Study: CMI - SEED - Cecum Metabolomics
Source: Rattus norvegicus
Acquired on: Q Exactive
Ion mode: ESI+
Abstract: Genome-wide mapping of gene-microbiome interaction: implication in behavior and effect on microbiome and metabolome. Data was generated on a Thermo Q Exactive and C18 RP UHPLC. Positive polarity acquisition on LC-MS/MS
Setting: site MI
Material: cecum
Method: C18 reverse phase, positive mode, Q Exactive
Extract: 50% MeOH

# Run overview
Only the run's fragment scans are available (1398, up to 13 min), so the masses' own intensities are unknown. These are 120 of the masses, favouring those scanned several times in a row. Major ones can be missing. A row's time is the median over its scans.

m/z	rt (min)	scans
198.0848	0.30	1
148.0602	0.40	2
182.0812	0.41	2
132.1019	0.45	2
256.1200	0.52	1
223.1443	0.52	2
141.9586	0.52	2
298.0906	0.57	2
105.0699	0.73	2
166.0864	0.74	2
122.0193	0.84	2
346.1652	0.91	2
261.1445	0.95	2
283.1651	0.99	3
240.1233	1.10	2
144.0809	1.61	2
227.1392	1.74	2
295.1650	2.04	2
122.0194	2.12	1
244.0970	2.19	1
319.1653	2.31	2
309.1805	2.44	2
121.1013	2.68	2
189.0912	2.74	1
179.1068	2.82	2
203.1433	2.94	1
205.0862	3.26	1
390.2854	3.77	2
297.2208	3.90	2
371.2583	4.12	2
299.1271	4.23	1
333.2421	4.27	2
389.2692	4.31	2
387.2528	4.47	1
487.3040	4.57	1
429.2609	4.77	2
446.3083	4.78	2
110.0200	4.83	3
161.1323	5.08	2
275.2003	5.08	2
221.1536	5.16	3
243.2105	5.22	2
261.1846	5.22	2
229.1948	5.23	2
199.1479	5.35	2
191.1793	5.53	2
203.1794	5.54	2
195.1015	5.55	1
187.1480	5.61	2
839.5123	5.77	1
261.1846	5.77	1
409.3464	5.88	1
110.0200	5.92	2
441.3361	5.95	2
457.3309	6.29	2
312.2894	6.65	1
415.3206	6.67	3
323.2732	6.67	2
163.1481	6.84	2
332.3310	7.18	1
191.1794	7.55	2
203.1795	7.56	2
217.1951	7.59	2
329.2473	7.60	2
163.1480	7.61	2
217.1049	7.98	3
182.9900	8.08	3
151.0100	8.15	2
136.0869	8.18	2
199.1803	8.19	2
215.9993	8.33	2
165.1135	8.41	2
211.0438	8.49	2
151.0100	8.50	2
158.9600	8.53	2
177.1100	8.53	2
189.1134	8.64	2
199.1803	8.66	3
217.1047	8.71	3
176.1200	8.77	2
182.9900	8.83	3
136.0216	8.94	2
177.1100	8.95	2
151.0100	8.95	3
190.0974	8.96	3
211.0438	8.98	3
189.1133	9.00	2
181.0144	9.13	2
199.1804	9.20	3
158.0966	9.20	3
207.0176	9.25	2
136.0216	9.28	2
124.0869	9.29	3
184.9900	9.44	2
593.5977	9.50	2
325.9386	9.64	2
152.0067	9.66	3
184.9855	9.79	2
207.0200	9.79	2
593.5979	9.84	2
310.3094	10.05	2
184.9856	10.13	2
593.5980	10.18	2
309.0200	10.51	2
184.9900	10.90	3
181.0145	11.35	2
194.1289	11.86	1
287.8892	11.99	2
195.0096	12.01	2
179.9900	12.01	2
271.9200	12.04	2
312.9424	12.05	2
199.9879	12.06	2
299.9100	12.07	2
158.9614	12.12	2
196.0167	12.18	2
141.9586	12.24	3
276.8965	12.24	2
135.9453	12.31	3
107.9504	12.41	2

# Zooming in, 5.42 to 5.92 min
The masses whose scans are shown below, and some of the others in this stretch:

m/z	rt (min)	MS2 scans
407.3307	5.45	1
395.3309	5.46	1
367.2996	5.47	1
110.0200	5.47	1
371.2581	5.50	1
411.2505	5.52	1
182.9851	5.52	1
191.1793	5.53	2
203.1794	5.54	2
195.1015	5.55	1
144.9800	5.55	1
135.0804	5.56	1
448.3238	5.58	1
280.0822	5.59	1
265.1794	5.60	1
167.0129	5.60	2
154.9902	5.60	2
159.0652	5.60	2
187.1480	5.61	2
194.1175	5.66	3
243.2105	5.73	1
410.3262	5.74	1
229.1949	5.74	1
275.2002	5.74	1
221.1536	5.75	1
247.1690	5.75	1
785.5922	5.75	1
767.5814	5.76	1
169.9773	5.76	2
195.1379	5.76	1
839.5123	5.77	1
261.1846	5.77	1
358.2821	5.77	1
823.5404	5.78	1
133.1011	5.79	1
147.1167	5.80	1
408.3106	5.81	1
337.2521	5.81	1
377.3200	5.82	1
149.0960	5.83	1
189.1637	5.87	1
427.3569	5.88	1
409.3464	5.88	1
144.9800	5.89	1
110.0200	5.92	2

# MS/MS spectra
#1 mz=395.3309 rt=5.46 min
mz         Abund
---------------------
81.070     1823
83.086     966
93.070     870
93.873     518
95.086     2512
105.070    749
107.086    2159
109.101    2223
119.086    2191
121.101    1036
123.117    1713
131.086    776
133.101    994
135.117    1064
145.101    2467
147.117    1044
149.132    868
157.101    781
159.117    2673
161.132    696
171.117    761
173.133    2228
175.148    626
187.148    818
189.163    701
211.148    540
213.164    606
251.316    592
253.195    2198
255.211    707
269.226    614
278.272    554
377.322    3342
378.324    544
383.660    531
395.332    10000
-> Composition C28H43O+; not identified further. Estimated probability 1.00. Class: Steroids and steroid derivatives.
Peaks:
m/z 81.070 C6H9+
m/z 83.086 C6H11+
m/z 93.070 C7H9+
m/z 95.086 C7H11+
m/z 105.070 C8H9+
m/z 107.086 C8H11+
m/z 109.101 C8H13+
m/z 119.086 C9H11+
m/z 121.101 C9H13+
m/z 123.117 C9H15+
m/z 131.086 C10H11+
m/z 133.101 C10H13+
m/z 135.117 C10H15+
m/z 145.101 C11H13+
m/z 147.117 C11H15+
m/z 149.132 C11H17+
m/z 157.101 C12H13+
m/z 159.117 C12H15+
m/z 161.132 C12H17+
m/z 171.117 C13H15+
m/z 173.133 C13H17+
m/z 175.148 C13H19+
m/z 187.148 C14H19+
m/z 189.163 C14H21+
m/z 211.148 C16H19+
m/z 213.164 C16H21+
m/z 253.195 C19H25+
m/z 255.211 C19H27+
m/z 269.226 C20H29+
m/z 395.332 C28H43O+ precursor

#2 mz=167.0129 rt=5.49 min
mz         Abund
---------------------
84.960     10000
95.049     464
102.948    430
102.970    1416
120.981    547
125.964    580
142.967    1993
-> Likely inorganic or metal-containing ion. Estimated probability 0.80.

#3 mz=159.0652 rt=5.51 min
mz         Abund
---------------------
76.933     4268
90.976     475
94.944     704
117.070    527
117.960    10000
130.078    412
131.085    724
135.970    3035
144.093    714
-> Likely inorganic or metal-containing ion. Estimated probability 0.80.

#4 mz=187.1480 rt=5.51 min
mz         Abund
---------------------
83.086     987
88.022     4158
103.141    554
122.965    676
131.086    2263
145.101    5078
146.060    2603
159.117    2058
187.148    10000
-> Best ion formula, uncertain: C14H19+. Estimated probability 0.51.
Peaks:
m/z 83.086 C6H11+
m/z 131.086 C10H11+ loss of C4H8
m/z 145.101 C11H13+ loss of C3H6
m/z 159.117 C12H15+ loss of C2H4
m/z 187.148 C14H19+ precursor

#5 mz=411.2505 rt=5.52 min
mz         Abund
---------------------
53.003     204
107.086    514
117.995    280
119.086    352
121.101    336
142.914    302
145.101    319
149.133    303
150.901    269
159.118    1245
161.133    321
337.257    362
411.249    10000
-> Best ion formula, uncertain: C24H36NaO4+. Estimated probability 0.74.
Peaks:
m/z 107.086 C8H11+
m/z 119.086 C9H11+
m/z 121.101 C9H13+
m/z 145.101 C11H13+
m/z 149.133 C11H17+
m/z 159.118 C12H15+
m/z 161.133 C12H17+
m/z 411.249 C24H36NaO4+ precursor

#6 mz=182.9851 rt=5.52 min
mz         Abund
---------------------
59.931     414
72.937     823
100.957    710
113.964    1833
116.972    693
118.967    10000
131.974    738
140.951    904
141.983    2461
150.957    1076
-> Likely inorganic or metal-containing ion. Estimated probability 0.80.

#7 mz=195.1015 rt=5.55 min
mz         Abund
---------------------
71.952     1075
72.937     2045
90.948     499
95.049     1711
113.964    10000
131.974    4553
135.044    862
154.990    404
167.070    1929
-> C11H15O3+; most likely C11H14O3 as [M+H]+. No structure assigned. Much of the strong signal is not assigned to this ion.

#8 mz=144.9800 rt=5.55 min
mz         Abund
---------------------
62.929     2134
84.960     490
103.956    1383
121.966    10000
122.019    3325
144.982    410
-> Likely inorganic or metal-containing ion. Estimated probability 0.80.

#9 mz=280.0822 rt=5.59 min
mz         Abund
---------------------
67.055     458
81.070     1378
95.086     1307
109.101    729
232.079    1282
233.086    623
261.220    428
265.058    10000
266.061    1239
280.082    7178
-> Precursor loses CH4S to 232.079. Tentative formulas, best first: C14H18NOS2+, score 0.80; C13H14NO6+, score 0.19. The first would be C14H17NOS2 as [M+H]+. Under C14H18NOS2+: peaks explained: 232.079 C13H14NOS+, 109.101 C8H13+, 95.086 C7H11+, 81.070 C6H9+, 67.055 C5H7+. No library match.

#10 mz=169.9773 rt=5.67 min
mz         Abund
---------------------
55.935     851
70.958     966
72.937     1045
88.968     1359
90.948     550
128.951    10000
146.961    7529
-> Likely inorganic or metal-containing ion. Estimated probability 0.80.

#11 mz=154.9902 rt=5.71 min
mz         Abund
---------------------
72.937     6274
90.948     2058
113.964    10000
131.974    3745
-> Likely inorganic or metal-containing ion. Estimated probability 0.80.

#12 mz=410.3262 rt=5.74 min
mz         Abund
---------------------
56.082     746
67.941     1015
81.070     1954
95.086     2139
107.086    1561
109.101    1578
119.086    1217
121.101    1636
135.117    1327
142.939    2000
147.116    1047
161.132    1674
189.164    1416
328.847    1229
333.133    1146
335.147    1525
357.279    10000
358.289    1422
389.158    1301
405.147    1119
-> Likely Hyodeoxycholic acid, CC(CCC(=O)O)C1CCC2C3CC(O)C4CC(O)CCC4(C)C3CCC12C or a close isomer (C24H40O4, [M+NH4]+). Estimated probability 0.77. Class: Steroids and steroid derivatives.
Peaks:
m/z 81.070 C6H9+
m/z 95.086 C7H11+
m/z 107.086 C8H11+
m/z 109.101 C8H13+
m/z 119.086 C9H11+
m/z 121.101 C9H13+
m/z 135.117 C10H15+
m/z 147.116 C11H15+
m/z 161.132 C12H17+
m/z 189.164 C14H21+
m/z 357.279 C24H37O2+ loss of 2 H2O + NH3
Structure candidates for C24H40O4 [M+NH4]+, most likely first:
Hyodeoxycholic acid, CC(CCC(=O)O)C1CCC2C3CC(O)C4CC(O)CCC4(C)C3CCC12C, p=0.14
11beta,12beta-Dihydroxy-5beta-cholan-24-oic Acid, CC(CCC(=O)O)C1CCC2C3CCC4CCCCC4(C)C3C(O)C(O)C12C, p=0.11
CC(CCC(=O)O)C1CCC2C3CCC4CC(O)CCC4(C)C3C(O)CC12C, p=0.06
1beta,3alpha-Dihydroxy-5beta-cholan-24-oic Acid, CC(CCC(=O)O)C1CCC2C3CCC4CC(O)CC(O)C4(C)C3CCC12C, p=0.04
CC1C(O)C2C3CCC(CCCC(=O)O)C3(C)CCC2C2(C)CCC(O)CC12, p=0.03
none of these, p=0.62

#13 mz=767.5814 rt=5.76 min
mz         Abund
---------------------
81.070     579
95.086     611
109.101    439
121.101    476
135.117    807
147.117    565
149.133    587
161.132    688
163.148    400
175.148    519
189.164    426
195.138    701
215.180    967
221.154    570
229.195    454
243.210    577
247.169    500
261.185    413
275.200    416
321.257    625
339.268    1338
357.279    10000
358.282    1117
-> [M+H]+ of C48H78O7; a weak lead is CC(CCC(=O)OC1CCC2(C)C(CCC3C2CC(O)C2(C)C(C(C)CCC(=O)O)CCC32)C1)C1CCC2C3CCC4CC(O)CCC4(C)C3CC(O)C12C or something close to it. Estimated probability 0.51. Class: Steroids and steroid derivatives.
Peaks:
m/z 81.070 C6H9+
m/z 95.086 C7H11+
m/z 109.101 C8H13+
m/z 121.101 C9H13+
m/z 135.117 C10H15+
m/z 147.117 C11H15+
m/z 149.133 C11H17+
m/z 161.132 C12H17+
m/z 163.148 C12H19+
m/z 175.148 C13H19+
m/z 189.164 C14H21+
m/z 195.138 C12H19O2+
m/z 215.180 C16H23+
m/z 221.154 C14H21O2+
m/z 229.195 C17H25+
m/z 243.210 C18H27+
m/z 247.169 C16H23O2+
m/z 261.185 C17H25O2+
m/z 275.200 C18H27O2+
m/z 321.257 C24H33+
m/z 339.268 C24H35O+
m/z 357.279 C24H37O2+

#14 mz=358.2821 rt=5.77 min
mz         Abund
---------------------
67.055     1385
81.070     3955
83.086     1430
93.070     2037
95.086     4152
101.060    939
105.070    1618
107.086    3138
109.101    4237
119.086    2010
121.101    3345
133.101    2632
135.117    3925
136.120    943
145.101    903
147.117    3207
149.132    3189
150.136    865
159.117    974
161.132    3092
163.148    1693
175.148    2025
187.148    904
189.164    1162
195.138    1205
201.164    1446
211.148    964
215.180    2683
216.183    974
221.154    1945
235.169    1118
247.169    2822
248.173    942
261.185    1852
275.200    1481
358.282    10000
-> By mass alone: 163.148 C12H19+, 161.132 C12H17+, 149.132 C11H17+, 147.117 C11H15+, 145.101 C11H13+, 135.117 C10H15+, 133.101 C10H13+, 121.101 C9H13+, 119.086 C9H11+, 109.101 C8H13+, 107.086 C8H11+, 105.070 C8H9+, 101.060 C5H9O2+, 95.086 C7H11+, 93.070 C7H9+, 83.086 C6H11+, 81.070 C6H9+, 67.055 C5H7+. No formula scored well. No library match.

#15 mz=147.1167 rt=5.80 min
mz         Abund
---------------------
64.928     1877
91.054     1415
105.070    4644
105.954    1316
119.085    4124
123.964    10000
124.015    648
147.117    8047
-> Best ion formula, uncertain: C11H15+. Possibly formed in the source.

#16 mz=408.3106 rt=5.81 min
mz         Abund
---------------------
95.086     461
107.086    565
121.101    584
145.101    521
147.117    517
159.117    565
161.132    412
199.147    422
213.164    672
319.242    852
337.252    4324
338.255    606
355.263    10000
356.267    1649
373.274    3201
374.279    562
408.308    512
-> [M+NH4]+ of C24H38O4; a weak lead is 7alpha-hydroxy-3-oxo-5beta-cholan-24-oate, CC(CCC(=O)O)C1CCC2C3C(O)CC4CC(=O)CCC4(C)C3CCC12C or something close to it. Estimated probability 0.68. Class: Steroids and steroid derivatives.
Peaks:
m/z 95.086 C7H11+
m/z 107.086 C8H11+
m/z 121.101 C9H13+
m/z 145.101 C11H13+
m/z 147.117 C11H15+
m/z 159.117 C12H15+
m/z 161.132 C12H17+
m/z 199.147 C15H19+
m/z 213.164 C16H21+
m/z 319.242 C24H31+
m/z 337.252 C24H33O+
m/z 355.263 C24H35O2+ loss of 2 H2O + NH3
m/z 373.274 C24H37O3+ loss of H2O + NH3
m/z 408.308 C24H42NO4+ precursor

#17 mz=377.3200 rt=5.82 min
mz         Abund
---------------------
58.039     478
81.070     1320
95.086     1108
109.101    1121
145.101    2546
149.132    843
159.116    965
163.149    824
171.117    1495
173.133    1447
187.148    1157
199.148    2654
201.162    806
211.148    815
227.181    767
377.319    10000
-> Best ion formula, uncertain: C28H41+. Estimated probability 0.74.
Peaks:
m/z 81.070 C6H9+
m/z 95.086 C7H11+
m/z 109.101 C8H13+
m/z 145.101 C11H13+
m/z 149.132 C11H17+
m/z 159.116 C12H15+
m/z 163.149 C12H19+
m/z 171.117 C13H15+
m/z 173.133 C13H17+
m/z 187.148 C14H19+
m/z 199.148 C15H19+
m/z 211.148 C16H19+
m/z 377.319 C28H41+ precursor

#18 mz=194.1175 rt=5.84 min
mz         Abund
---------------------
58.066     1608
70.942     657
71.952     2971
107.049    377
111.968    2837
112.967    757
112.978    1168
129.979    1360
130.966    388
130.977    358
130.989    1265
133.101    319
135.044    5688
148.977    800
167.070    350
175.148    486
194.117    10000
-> C11H16NO2+; most likely C11H16NO2 as [M]+. No structure assigned.

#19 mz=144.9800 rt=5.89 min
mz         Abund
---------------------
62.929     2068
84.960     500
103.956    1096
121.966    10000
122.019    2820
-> Likely inorganic or metal-containing ion. Estimated probability 0.80.

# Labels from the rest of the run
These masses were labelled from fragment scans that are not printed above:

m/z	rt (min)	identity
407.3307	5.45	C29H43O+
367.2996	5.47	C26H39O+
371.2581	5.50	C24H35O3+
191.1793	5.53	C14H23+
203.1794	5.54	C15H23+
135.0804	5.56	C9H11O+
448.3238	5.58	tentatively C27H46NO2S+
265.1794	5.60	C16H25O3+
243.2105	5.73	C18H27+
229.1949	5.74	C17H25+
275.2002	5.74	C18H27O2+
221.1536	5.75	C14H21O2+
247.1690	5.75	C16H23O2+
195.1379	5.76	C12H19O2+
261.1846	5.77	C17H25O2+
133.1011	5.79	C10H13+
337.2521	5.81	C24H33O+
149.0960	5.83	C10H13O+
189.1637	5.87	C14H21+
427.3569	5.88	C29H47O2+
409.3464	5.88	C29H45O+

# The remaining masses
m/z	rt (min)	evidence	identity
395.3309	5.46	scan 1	C28H43O+
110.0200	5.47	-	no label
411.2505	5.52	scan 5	tentatively C24H36NaO4+
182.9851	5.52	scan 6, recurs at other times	probably an inorganic or metal-containing ion (perhaps background, or a peak's tail)
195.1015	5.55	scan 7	probably C11H14O3 [M+H]+ (the spectrum may be mixed)
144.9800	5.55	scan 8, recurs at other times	probably an inorganic or metal-containing ion (perhaps background, or a peak's tail)
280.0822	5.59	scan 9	no label
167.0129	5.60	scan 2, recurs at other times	probably an inorganic or metal-containing ion (perhaps background, or a peak's tail)
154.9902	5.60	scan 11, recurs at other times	probably an inorganic or metal-containing ion (perhaps background, or a peak's tail)
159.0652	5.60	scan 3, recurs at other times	probably an inorganic or metal-containing ion (perhaps background, or a peak's tail)
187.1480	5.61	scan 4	tentatively C14H19+
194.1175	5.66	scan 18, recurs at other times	probably C11H16NO2 [M]+ (perhaps background, or a peak's tail)
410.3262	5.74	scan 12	likely Hyodeoxycholic acid or an isomer, C24H40O4 [M+NH4]+
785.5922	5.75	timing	probably [2M+H]+ of the molecule that gives 410.3262 (likely Hyodeoxycholic acid or an isomer)
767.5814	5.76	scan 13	tentatively CC(CCC(=O)OC1CCC2(C)C(CCC3C2CC(O)C2(C)C(C(C)CCC(=O)O)CCC32)C1)C1CCC2C3CCC4CC(O)CCC4(C)C3CC(O)C12C or an isomer, C48H78O7 [M+H]+
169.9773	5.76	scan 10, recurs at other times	probably an inorganic or metal-containing ion (perhaps background, or a peak's tail)
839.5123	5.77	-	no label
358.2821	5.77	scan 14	no label
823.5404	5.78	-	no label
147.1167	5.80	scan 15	tentatively C11H15+
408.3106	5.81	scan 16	tentatively 7alpha-hydroxy-3-oxo-5beta-cholan-24-oate or an isomer, C24H38O4 [M+NH4]+
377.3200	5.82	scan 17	tentatively C28H41+
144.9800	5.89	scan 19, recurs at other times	probably an inorganic or metal-containing ion (perhaps background, or a peak's tail)
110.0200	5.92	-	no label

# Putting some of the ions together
- At 5.74 min, 2 masses probably come from one molecule, likely Hyodeoxycholic acid or an isomer (C24H40O4): 410.3262 [M+NH4]+ and 785.5922 [2M+H]+.